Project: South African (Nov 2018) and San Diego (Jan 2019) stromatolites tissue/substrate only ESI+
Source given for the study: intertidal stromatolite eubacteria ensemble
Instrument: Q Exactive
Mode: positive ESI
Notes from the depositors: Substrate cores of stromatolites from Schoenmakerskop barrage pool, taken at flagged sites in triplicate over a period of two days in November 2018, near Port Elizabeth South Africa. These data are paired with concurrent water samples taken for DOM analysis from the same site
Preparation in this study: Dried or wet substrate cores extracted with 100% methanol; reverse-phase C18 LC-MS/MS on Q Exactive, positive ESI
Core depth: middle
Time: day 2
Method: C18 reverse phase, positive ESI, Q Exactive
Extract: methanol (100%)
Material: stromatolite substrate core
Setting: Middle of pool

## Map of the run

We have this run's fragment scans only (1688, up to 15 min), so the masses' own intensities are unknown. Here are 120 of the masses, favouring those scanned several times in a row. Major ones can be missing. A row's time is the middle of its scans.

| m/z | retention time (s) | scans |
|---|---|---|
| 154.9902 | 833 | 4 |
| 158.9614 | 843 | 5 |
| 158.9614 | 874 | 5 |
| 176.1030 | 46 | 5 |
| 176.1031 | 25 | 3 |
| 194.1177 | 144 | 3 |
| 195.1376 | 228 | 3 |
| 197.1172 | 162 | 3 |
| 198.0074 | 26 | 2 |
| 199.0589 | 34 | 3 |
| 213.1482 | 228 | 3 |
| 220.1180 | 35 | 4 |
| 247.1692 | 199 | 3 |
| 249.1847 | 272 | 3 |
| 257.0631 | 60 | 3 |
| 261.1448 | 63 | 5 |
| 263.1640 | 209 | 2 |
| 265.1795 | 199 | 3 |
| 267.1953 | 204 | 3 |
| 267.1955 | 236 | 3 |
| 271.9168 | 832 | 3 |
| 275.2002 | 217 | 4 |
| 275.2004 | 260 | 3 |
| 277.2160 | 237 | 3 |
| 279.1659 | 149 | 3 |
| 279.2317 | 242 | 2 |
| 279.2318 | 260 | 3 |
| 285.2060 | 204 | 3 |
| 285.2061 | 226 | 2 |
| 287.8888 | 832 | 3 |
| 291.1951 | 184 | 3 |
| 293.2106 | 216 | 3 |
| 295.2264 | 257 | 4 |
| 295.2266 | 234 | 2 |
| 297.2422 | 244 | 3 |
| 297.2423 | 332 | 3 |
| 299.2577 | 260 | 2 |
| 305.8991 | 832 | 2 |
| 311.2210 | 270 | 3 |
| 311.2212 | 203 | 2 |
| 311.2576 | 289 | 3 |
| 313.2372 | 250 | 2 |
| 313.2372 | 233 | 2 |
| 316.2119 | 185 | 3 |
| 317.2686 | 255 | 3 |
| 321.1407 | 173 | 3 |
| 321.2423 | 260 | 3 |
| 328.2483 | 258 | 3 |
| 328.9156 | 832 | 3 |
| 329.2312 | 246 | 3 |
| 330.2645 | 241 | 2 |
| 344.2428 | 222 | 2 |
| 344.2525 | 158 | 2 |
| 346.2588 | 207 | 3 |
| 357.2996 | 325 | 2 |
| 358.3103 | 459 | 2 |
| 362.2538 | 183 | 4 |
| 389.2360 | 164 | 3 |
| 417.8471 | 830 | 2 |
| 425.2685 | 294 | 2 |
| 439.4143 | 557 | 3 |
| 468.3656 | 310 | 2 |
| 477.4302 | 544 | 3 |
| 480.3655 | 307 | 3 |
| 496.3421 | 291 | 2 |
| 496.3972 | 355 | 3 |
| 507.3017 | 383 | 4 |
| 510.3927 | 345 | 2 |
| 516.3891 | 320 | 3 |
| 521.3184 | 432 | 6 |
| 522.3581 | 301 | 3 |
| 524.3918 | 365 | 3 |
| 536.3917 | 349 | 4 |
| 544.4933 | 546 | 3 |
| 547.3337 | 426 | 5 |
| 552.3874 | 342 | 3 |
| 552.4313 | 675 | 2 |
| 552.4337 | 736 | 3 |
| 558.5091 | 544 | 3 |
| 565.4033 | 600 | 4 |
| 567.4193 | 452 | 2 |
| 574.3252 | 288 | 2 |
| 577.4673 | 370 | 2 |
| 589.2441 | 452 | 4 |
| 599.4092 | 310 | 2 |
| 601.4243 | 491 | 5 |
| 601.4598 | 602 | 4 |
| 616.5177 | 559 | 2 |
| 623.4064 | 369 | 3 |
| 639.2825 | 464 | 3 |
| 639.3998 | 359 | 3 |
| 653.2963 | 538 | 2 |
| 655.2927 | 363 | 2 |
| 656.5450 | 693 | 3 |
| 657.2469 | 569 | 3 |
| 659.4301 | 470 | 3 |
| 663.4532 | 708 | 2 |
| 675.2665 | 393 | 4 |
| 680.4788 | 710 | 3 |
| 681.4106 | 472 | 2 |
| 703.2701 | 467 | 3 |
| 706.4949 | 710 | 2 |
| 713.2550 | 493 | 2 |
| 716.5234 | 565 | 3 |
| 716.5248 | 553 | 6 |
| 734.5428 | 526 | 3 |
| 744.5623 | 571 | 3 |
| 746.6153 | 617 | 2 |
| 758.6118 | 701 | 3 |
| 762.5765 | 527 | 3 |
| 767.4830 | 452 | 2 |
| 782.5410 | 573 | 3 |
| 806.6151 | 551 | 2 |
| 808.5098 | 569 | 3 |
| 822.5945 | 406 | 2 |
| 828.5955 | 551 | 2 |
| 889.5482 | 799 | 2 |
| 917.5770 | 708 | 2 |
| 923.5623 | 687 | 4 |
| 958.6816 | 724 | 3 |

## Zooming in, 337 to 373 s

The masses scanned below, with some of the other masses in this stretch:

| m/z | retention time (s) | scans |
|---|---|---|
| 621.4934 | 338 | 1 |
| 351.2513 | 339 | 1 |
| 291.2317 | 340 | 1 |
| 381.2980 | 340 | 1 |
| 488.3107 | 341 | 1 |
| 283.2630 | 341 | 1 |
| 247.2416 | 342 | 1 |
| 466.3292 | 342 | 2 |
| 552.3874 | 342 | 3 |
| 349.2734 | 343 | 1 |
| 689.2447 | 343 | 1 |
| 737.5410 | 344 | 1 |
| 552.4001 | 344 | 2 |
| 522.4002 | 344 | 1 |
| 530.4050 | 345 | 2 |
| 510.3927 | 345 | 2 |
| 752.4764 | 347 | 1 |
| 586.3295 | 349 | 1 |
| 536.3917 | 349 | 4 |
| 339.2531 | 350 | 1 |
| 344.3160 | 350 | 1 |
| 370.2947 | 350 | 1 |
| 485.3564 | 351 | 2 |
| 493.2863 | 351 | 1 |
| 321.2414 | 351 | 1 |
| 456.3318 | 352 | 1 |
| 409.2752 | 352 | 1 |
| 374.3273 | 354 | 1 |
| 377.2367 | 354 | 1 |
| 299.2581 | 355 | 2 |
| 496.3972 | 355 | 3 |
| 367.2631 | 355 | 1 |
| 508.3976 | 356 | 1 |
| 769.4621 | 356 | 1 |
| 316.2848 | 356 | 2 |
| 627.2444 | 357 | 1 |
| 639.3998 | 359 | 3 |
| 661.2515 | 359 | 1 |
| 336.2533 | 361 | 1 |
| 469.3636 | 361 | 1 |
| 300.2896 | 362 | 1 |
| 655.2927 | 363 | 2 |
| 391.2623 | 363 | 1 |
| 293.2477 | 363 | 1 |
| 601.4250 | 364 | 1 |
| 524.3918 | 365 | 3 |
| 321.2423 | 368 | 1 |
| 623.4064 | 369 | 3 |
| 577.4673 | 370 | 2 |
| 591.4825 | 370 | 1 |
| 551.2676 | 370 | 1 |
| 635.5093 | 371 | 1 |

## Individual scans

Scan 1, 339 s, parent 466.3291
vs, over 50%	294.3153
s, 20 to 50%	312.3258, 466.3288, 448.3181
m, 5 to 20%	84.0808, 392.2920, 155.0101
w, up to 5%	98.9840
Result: C23H49NO6P+; most likely C23H48NO6P as [M+H]+. No structure assigned. Class: Glycerophospholipids.
Peak formulas, by exact mass: 84.0808 = C5H10N+; 155.0101 = C3H8O5P+; 294.3153 = C20H40N+; 312.3258 = C20H42NO+; 392.2920 = C20H43NO4P+ loss of C3H6O2; 448.3181 = C23H47NO5P+ loss of H2O; 466.3288 = C23H49NO6P+ (precursor)

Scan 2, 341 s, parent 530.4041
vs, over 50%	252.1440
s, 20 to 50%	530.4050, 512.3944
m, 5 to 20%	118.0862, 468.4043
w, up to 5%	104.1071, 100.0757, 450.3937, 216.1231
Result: The ion is C29H56NO7+.
Peak formulas, by exact mass: 104.1071 = C5H14NO+; 118.0862 = C5H12NO2+; 252.1440 = C10H22NO6+; 468.4043 = C28H54NO4+ loss of CH2O3; 512.3944 = C29H54NO6+ loss of H2O; 530.4050 = C29H56NO7+ (precursor)
Possible structures for C29H55NO7 [M+H]+ (probability): CCCCCCCCCC=CCCCCCCCC(=O)OCC(O)COC(OCC[N+](C)(C)C)C(=O)[O-] (37%); none of these (63%)

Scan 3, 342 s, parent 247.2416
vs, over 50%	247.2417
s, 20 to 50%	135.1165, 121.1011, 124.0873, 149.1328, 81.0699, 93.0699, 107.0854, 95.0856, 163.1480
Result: The ion is C18H31+.
Peak formulas, by exact mass: 81.0699 = C6H9+; 93.0699 = C7H9+; 95.0856 = C7H11+; 107.0854 = C8H11+; 135.1165 = C10H15+; 149.1328 = C11H17+ loss of C7H14; 163.1480 = C12H19+ loss of C6H12; 247.2417 = C18H31+ (precursor)

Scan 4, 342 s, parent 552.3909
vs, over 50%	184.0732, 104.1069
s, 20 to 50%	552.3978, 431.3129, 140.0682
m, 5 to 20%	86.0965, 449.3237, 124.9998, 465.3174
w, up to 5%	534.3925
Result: Low-mass fragments fit 104.1069 C5H14NO+, 86.0965 C5H12N+. Often a marker: 104.1069 (choline); isomers are possible. No formula scored well. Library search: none.

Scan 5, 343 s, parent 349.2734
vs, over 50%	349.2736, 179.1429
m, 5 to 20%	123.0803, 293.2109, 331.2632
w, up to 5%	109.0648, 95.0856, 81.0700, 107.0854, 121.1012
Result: The ion is C22H37O3+.
Peak formulas, by exact mass: 81.0700 = C6H9+; 95.0856 = C7H11+; 107.0854 = C8H11+; 109.0648 = C7H9O+; 123.0803 = C8H11O+; 179.1429 = C12H19O+; 293.2109 = C18H29O3+ loss of C4H8; 331.2632 = C22H35O2+ loss of H2O; 349.2736 = C22H37O3+ (precursor)

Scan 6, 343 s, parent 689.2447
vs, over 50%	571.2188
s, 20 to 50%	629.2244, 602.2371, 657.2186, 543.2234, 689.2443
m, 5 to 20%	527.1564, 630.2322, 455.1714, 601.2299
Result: Losses from the precursor: CH4O to 657.2186, C2H4O2 to 629.2244. Tentative formulas, best first: C34H41O15+ 0.84. Top candidate: [M+H]+ of C34H40O15. If C34H41O15+: peaks explained: 657.2186 C33H37O14+, 629.2244 C32H37O13+, 601.2299 C31H37O12+, 571.2188 C30H35O11+, 543.2234 C29H35O10+, 527.1564 C27H27O11+, 455.1714 C25H27O8+. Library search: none.

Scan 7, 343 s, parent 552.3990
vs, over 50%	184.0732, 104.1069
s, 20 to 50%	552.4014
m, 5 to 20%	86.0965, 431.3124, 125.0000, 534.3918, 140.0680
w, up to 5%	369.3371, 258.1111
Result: LPC 20:0, C28H58NO7P, [M+H]+; lysophosphatidylcholine by its class-specific fragments.
Peak formulas, by exact mass: 86.0965 = C5H12N+; 104.1069 = C5H14NO+; 125.0000 = C2H6O4P+; 184.0732 = C5H15NO4P+; 534.3918 = C28H57NO6P+ loss of H2O; 552.4014 = C28H59NO7P+ (precursor)

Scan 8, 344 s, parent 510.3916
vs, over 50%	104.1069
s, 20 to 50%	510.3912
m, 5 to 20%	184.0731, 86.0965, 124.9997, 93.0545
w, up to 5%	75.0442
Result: Lipid LPC O-18:0 (C26H56NO6P, [M+H]+), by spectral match. The spectrum gives chain length, not branching or attachment site. Class: ether lysophosphatidylcholine.
Peak formulas, by exact mass: 75.0442 = C3H7O2+; 86.0965 = C5H12N+; 104.1069 = C5H14NO+; 124.9997 = C2H6O4P+; 184.0731 = C5H15NO4P+; 510.3912 = C26H57NO6P+ (precursor)

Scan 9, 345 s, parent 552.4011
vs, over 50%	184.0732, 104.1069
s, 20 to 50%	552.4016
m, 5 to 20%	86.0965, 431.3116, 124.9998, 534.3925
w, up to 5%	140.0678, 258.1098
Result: Level 3: LPC 20:0 | C28H58NO7P | [M+H]+.
Peak formulas, by exact mass: 86.0965 = C5H12N+; 104.1069 = C5H14NO+; 124.9998 = C2H6O4P+; 184.0732 = C5H15NO4P+; 534.3925 = C28H57NO6P+ loss of H2O; 552.4016 = C28H59NO7P+ (precursor)

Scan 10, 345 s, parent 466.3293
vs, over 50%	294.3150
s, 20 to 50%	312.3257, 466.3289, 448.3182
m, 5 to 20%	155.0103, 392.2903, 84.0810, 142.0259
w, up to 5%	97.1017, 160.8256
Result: C23H49NO6P+; most likely C23H48NO6P as [M+H]+. No structure assigned. Class: Glycerophospholipids.
Peak formulas, by exact mass: 84.0810 = C5H10N+; 142.0259 = C2H9NO4P+; 155.0103 = C3H8O5P+; 294.3150 = C20H40N+; 312.3257 = C20H42NO+; 448.3182 = C23H47NO5P+ loss of H2O; 466.3289 = C23H49NO6P+ (precursor)

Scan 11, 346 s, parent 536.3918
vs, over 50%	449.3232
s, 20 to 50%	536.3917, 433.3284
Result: Ion formula probably C29H55NNaO6+. This scan alone may not settle the call.
Peak formulas, by exact mass: 433.3284 = C25H46NaO4+; 449.3232 = C25H46NaO5+ loss of C4H9NO; 536.3917 = C29H55NNaO6+ (precursor)

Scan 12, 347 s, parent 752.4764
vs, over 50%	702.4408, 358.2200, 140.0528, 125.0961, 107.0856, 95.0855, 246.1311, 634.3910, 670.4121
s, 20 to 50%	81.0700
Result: Low-mass fragments fit 125.0961 C8H13O+, 107.0856 C8H11+, 95.0855 C7H11+, 81.0700 C6H9+. Tentative formulas, best first: C41H70NO9S+ 0.10. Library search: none.

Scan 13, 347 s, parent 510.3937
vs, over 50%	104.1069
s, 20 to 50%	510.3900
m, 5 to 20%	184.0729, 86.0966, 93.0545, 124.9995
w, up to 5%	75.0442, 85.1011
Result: Lipid LPC O-18:0 (C26H56NO6P, [M+H]+), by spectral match. Compound class: ether lysophosphatidylcholine.
Peak formulas, by exact mass: 75.0442 = C3H7O2+; 85.1011 = C6H13+; 86.0966 = C5H12N+; 104.1069 = C5H14NO+; 124.9995 = C2H6O4P+; 184.0729 = C5H15NO4P+; 510.3900 = C26H57NO6P+ (precursor)

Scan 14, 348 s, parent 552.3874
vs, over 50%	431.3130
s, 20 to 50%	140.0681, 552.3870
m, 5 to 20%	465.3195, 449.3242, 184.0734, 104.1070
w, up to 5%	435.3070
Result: Ion formula probably C29H55NNaO7+.
Peak formulas, by exact mass: 104.1070 = C5H14NO+; 140.0681 = C5H11NNaO2+; 431.3130 = C25H44NaO4+; 552.3870 = C29H55NNaO7+ (precursor)

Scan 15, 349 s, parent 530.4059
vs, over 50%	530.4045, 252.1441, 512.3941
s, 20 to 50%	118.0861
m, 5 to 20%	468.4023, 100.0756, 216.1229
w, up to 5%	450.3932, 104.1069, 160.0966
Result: The ion is C29H56NO7+.
Peak formulas, by exact mass: 100.0756 = C5H10NO+; 118.0861 = C5H12NO2+; 216.1229 = C10H18NO4+; 252.1441 = C10H22NO6+; 450.3932 = C28H52NO3+ loss of CH4O4; 512.3941 = C29H54NO6+ loss of H2O; 530.4045 = C29H56NO7+ (precursor)
Possible structures for C29H55NO7 [M+H]+ (probability): CCCCCCCCCC=CCCCCCCCC(=O)OCC(O)COC(OCC[N+](C)(C)C)C(=O)[O-] (37%); none of these (63%)

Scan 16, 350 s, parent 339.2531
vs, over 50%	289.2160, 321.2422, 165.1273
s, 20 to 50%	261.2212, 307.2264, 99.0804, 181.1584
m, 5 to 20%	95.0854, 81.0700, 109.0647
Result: C20H35O4+; most likely C20H34O4 as [M+H]+. No structure assigned.
Peak formulas, by exact mass: 81.0700 = C6H9+; 95.0854 = C7H11+; 99.0804 = C6H11O+; 109.0647 = C7H9O+; 165.1273 = C11H17O+; 181.1584 = C12H21O+; 261.2212 = C18H29O+ loss of C2H6O3; 289.2160 = C19H29O2+; 307.2264 = C19H31O3+ loss of CH4O; 321.2422 = C20H33O3+ loss of H2O

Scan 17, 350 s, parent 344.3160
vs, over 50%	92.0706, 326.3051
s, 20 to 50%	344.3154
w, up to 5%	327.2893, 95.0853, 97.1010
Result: C20H42NO3+; most likely C20H41NO3 as [M+H]+. No structure assigned.
Peak formulas, by exact mass: 92.0706 = C3H10NO2+; 326.3051 = C20H40NO2+ loss of H2O; 327.2893 = C20H39O3+ loss of NH3; 344.3154 = C20H42NO3+ (precursor)

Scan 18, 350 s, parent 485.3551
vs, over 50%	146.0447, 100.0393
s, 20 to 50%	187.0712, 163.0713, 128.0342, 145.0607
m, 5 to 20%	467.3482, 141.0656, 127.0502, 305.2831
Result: Ion formula probably C26H49N2O6+.
Peak formulas, by exact mass: 100.0393 = C4H6NO2+; 127.0502 = C5H7N2O2+; 128.0342 = C5H6NO3+; 141.0656 = C6H9N2O2+; 145.0607 = C5H9N2O3+; 146.0447 = C5H8NO4+; 163.0713 = C5H11N2O4+; 187.0712 = C7H11N2O4+; 305.2831 = C21H37O+; 467.3482 = C26H47N2O5+ loss of H2O

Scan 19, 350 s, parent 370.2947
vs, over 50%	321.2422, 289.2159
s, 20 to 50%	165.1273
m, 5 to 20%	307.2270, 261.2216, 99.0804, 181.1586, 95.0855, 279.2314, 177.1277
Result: The ion is C21H40NO4+.
Peak formulas, by exact mass: 95.0855 = C7H11+; 99.0804 = C6H11O+; 165.1273 = C11H17O+; 177.1277 = C12H17O+; 181.1586 = C12H21O+; 261.2216 = C18H29O+; 279.2314 = C18H31O2+ loss of C3H9NO2; 289.2159 = C19H29O2+; 307.2270 = C19H31O3+; 321.2422 = C20H33O3+

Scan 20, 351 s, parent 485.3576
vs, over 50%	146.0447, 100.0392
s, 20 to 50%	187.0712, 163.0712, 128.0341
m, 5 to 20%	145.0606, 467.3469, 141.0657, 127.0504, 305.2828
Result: Ion formula probably C26H49N2O6+.
Peak formulas, by exact mass: 100.0392 = C4H6NO2+; 127.0504 = C5H7N2O2+; 128.0341 = C5H6NO3+; 141.0657 = C6H9N2O2+; 145.0606 = C5H9N2O3+; 146.0447 = C5H8NO4+; 163.0712 = C5H11N2O4+; 187.0712 = C7H11N2O4+; 305.2828 = C21H37O+; 467.3469 = C26H47N2O5+ loss of H2O

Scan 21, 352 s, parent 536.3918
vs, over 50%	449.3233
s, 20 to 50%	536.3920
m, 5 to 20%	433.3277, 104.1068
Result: Ion formula probably C29H55NNaO6+. This scan alone may not settle the call.
Peak formulas, by exact mass: 104.1068 = C5H14NO+; 433.3277 = C25H46NaO4+; 449.3233 = C25H46NaO5+ loss of C4H9NO; 536.3920 = C29H55NNaO6+ (precursor)

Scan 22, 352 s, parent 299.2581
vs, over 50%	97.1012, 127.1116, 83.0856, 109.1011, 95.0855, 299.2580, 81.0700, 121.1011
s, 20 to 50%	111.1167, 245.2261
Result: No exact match. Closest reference: FA 18:2 ([M+H]+ 281.2475), shifted by +18.0106 (+H2O). That gives C18H35O3+. Reads as water added: a hydrated form, or a less dehydrated ion of the same compound. The scaffold is a hypothesis.
Peak formulas, by exact mass: 81.0700 = C6H9+; 83.0856 = C6H11+; 95.0855 = C7H11+; 97.1012 = C7H13+; 109.1011 = C8H13+; 111.1167 = C8H15+; 127.1116 = C8H15O+; 245.2261 = C18H29+ loss of 3 H2O; 299.2580 = C18H35O3+ (precursor)

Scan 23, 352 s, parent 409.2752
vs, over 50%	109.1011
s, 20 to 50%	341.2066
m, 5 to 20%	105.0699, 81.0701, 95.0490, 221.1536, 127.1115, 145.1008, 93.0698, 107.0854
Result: Low-mass fragments fit 145.1008 C11H13+, 127.1115 C8H15O+, 109.1011 C8H13+, 107.0854 C8H11+, 105.0699 C8H9+, 95.0490 C6H7O+, 93.0698 C7H9+, 81.0701 C6H9+. Tentative formulas, best first: C27H37O3+ 0.24. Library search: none.

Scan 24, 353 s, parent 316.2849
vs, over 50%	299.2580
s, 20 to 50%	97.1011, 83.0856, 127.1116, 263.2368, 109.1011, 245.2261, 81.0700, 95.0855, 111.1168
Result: C18H38NO3+; most likely C18H34O3 as [M+NH4]+. No structure assigned. Class: Fatty Acyls.
Peak formulas, by exact mass: 81.0700 = C6H9+; 83.0856 = C6H11+; 95.0855 = C7H11+; 97.1011 = C7H13+; 109.1011 = C8H13+; 111.1168 = C8H15+; 127.1116 = C8H15O+; 245.2261 = C18H29+; 263.2368 = C18H31O+ loss of 2 H2O + NH3; 299.2580 = C18H35O3+ loss of NH3
Possible structures for C18H34O3 [M+NH4]+ (probability): FA 18:1+1O, CCCCCCCCC1OC1CCCCCCCC(=O)O (29%); 10-Oxooctadecanoic acid, CCCCCCCCC(=O)CCCCCCCCC(=O)O (25%); 9-Oxooctadecanoic acid, CCCCCCCCCC(=O)CCCCCCCC(=O)O (4%); none of these (42%)

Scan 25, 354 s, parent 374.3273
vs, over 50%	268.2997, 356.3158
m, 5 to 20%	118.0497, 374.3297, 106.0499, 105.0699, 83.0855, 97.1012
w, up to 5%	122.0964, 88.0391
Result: C21H44NO4+; most likely C21H43NO4 as [M+H]+. No structure assigned.
Peak formulas, by exact mass: 83.0855 = C6H11+; 97.1012 = C7H13+; 105.0699 = C8H9+; 106.0499 = C3H8NO3+; 118.0497 = C4H8NO3+; 122.0964 = C8H12N+; 268.2997 = C18H38N+; 356.3158 = C21H42NO3+ loss of H2O; 374.3297 = C21H44NO4+ (precursor)

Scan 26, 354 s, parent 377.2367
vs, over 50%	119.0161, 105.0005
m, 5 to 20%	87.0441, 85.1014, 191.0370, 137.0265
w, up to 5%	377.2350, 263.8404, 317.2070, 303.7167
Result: C19H37O5S+; most likely C19H36O5S as [M+H]+. No structure assigned. Class: Carboxylic acids and derivatives.
Peak formulas, by exact mass: 85.1014 = C6H13+; 87.0441 = C4H7O2+; 105.0005 = C3H5O2S+; 119.0161 = C4H7O2S+; 137.0265 = C4H9O3S+; 191.0370 = C7H11O4S+; 377.2350 = C19H37O5S+ (precursor)

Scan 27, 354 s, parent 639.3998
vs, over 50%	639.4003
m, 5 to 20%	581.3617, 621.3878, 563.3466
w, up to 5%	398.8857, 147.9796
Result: Ion formula probably C40H56NaO5+. Another ion of the same compound would help confirm this.

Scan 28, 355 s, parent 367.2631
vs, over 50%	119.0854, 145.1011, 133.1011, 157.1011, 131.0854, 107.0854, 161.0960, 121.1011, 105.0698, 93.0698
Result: The ion is C25H35O2+. Class: Prenol lipids.
Peak formulas, by exact mass: 93.0698 = C7H9+; 105.0698 = C8H9+; 107.0854 = C8H11+; 119.0854 = C9H11+; 131.0854 = C10H11+; 133.1011 = C10H13+; 145.1011 = C11H13+; 157.1011 = C12H13+; 161.0960 = C11H13O+
Possible structures (probability): CC(C=O)=CC=CC=C(C)C=CC=C(C)C=CC1C(C)=CC(O)CC1(C)C as [M+H]+ (19%); CC(C=O)=CC=CC=C(C)C=CC=C(C)C=CC1(O)C(C)(C)CCCC1(C)O as [M+H-H2O]+ (8%); none of these (73%)

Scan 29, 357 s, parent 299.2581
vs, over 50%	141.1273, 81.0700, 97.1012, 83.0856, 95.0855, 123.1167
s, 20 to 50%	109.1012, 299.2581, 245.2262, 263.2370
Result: Elutes with scan 24, and the two masses fit one molecule, C18H34O3, as [M+NH4]+ there and [M+H]+ here. That would make the ion C18H35O3+.
Peak formulas, by exact mass: 81.0700 = C6H9+; 83.0856 = C6H11+; 95.0855 = C7H11+; 97.1012 = C7H13+; 109.1012 = C8H13+; 123.1167 = C9H15+; 141.1273 = C9H17O+; 245.2262 = C18H29+ loss of 3 H2O; 263.2370 = C18H31O+ loss of 2 H2O; 299.2581 = C18H35O3+ (precursor)

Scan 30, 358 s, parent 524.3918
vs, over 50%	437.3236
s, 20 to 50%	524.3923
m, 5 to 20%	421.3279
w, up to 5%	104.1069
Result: Ion formula probably C28H55NNaO6+. This scan alone may not settle the call.
Peak formulas, by exact mass: 421.3279 = C24H46NaO4+; 437.3236 = C24H46NaO5+ loss of C4H9NO; 524.3923 = C28H55NNaO6+ (precursor)

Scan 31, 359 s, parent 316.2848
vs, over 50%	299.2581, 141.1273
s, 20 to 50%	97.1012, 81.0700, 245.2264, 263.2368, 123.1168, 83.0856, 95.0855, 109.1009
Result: C18H38NO3+; most likely C18H34O3 as [M+NH4]+. No structure assigned. Class: Fatty Acyls.
Peak formulas, by exact mass: 81.0700 = C6H9+; 83.0856 = C6H11+; 95.0855 = C7H11+; 97.1012 = C7H13+; 109.1009 = C8H13+; 123.1168 = C9H15+; 141.1273 = C9H17O+; 245.2264 = C18H29+; 263.2368 = C18H31O+ loss of 2 H2O + NH3; 299.2581 = C18H35O3+ loss of NH3
Possible structures for C18H34O3 [M+NH4]+ (probability): FA 18:1+1O, CCCCCCCCC1OC1CCCCCCCC(=O)O (29%); 10-Oxooctadecanoic acid, CCCCCCCCC(=O)CCCCCCCCC(=O)O (25%); 9-Oxooctadecanoic acid, CCCCCCCCCC(=O)CCCCCCCC(=O)O (4%); none of these (42%)

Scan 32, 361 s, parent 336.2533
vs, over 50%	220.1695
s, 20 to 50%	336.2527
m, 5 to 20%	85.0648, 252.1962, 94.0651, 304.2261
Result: C20H34NO3+; most likely C20H33NO3 as [M+H]+. No structure assigned.
Peak formulas, by exact mass: 85.0648 = C5H9O+; 94.0651 = C6H8N+; 220.1695 = C14H22NO+; 252.1962 = C15H26NO2+ loss of C5H8O; 304.2261 = C19H30NO2+ loss of CH4O; 336.2527 = C20H34NO3+ (precursor)

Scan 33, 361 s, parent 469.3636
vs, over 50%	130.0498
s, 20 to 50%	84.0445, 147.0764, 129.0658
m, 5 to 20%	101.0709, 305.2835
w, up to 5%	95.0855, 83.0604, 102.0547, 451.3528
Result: C26H49N2O5+; most likely C26H48N2O5 as [M+H]+. No structure assigned. Class: Carboxylic acids and derivatives.
Peak formulas, by exact mass: 83.0604 = C4H7N2+; 84.0445 = C4H6NO+; 95.0855 = C7H11+; 101.0709 = C4H9N2O+; 102.0547 = C4H8NO2+; 129.0658 = C5H9N2O2+; 130.0498 = C5H8NO3+; 147.0764 = C5H11N2O3+; 305.2835 = C21H37O+
Possible structures for C26H48N2O5 [M+H]+ (probability): CC(=O)CCCCCCCCCCCCCCCCCCC(=O)NC(CCC(N)=O)C(=O)O (in silico) (17%); none of these (83%)

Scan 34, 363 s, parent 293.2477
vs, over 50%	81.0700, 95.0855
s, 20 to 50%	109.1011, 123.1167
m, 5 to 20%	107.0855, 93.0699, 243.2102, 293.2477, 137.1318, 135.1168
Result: C19H33O2+; most likely C19H32O2 as [M+H]+. No structure assigned. Class: Fatty Acyls.
Peak formulas, by exact mass: 81.0700 = C6H9+; 93.0699 = C7H9+; 95.0855 = C7H11+; 107.0855 = C8H11+; 109.1011 = C8H13+; 123.1167 = C9H15+; 135.1168 = C10H15+; 137.1318 = C10H17+; 243.2102 = C18H27+; 293.2477 = C19H33O2+ (precursor)

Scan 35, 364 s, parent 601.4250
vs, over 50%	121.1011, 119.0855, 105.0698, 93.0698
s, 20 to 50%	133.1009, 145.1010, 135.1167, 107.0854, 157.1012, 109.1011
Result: The ion is C40H57O4+. Class: Prenol lipids.
Peak formulas, by exact mass: 93.0698 = C7H9+; 105.0698 = C8H9+; 107.0854 = C8H11+; 109.1011 = C8H13+; 119.0855 = C9H11+; 133.1009 = C10H13+; 135.1167 = C10H15+; 145.1010 = C11H13+; 157.1012 = C12H13+

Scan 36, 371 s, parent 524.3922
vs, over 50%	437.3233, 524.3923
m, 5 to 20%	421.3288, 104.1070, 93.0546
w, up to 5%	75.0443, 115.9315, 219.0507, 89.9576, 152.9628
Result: Ion formula probably C28H55NNaO6+. This scan alone may not settle the call.
Peak formulas, by exact mass: 75.0443 = C3H7O2+; 93.0546 = C3H9O3+; 104.1070 = C5H14NO+; 421.3288 = C24H46NaO4+; 437.3233 = C24H46NaO5+ loss of C4H9NO; 524.3923 = C28H55NNaO6+ (precursor)

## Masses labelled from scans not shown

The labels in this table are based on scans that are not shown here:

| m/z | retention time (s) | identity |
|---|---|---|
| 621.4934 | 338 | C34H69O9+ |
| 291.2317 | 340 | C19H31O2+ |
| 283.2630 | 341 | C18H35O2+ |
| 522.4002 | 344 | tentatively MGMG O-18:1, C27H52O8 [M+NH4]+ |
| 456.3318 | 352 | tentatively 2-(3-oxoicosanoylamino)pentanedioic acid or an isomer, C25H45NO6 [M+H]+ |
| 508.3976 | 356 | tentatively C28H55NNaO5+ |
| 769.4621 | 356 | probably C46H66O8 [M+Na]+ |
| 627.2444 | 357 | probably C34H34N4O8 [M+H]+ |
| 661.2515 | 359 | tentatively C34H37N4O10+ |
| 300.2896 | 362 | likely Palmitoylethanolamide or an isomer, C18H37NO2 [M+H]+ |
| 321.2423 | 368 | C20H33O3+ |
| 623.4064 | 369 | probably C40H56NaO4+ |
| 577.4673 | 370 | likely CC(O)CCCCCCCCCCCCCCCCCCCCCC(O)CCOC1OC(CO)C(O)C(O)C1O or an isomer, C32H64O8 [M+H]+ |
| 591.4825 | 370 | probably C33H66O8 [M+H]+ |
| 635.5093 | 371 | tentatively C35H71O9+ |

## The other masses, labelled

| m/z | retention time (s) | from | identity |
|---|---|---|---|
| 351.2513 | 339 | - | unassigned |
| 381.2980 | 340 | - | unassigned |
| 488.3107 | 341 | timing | probably [M+Na]+ of the molecule that gives 466.3292 (C23H48NO6P) |
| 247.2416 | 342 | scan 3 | C18H31+ |
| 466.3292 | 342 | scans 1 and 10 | probably C23H48NO6P [M+H]+ |
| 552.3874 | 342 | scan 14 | tentatively C29H55NNaO7+ |
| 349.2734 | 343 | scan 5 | C22H37O3+ |
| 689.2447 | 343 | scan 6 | unassigned |
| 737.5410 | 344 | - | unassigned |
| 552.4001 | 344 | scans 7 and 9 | LPC 20:0, C28H58NO7P [M+H]+ |
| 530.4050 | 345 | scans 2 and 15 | C29H56NO7+ |
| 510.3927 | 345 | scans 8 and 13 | putatively LPC O-18:0, C26H56NO6P [M+H]+ |
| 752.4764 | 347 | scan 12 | unassigned |
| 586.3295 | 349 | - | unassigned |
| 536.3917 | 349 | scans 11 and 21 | tentatively C29H55NNaO6+ |
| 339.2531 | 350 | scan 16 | probably C20H34O4 [M+H]+ |
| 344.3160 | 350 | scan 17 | probably C20H41NO3 [M+H]+ |
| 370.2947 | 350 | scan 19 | C21H40NO4+ |
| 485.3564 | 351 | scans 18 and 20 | tentatively C26H49N2O6+ |
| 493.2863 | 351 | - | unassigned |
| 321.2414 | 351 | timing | probably [M+Na]+ of the molecule that gives 316.2848 (C18H34O3) |
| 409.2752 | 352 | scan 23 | unassigned |
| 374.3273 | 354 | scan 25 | probably C21H43NO4 [M+H]+ |
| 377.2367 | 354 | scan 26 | probably C19H36O5S [M+H]+ |
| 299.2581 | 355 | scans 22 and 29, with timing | probably [M+H]+ of the molecule that gives 316.2848 (C18H34O3) |
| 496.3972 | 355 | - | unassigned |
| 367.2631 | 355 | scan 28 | C25H35O2+ |
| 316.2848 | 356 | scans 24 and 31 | probably C18H34O3 [M+NH4]+ |
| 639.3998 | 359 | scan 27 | tentatively C40H56NaO5+ |
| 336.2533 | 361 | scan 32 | probably C20H33NO3 [M+H]+ |
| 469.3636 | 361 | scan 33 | probably C26H48N2O5 [M+H]+ |
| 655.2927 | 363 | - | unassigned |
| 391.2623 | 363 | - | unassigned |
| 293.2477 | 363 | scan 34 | probably C19H32O2 [M+H]+ |
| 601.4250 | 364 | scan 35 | C40H57O4+ |
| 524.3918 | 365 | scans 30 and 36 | tentatively C28H55NNaO6+ |
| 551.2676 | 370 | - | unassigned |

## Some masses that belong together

- At 342 s, 2 masses probably come from one molecule, C23H48NO6P: 466.3292 [M+H]+ and 488.3107 [M+Na]+.
- At 356 s, 3 masses probably come from one molecule, C18H34O3: 316.2848 [M+NH4]+, 299.2581 [M+H]+ and 321.2414 [M+Na]+.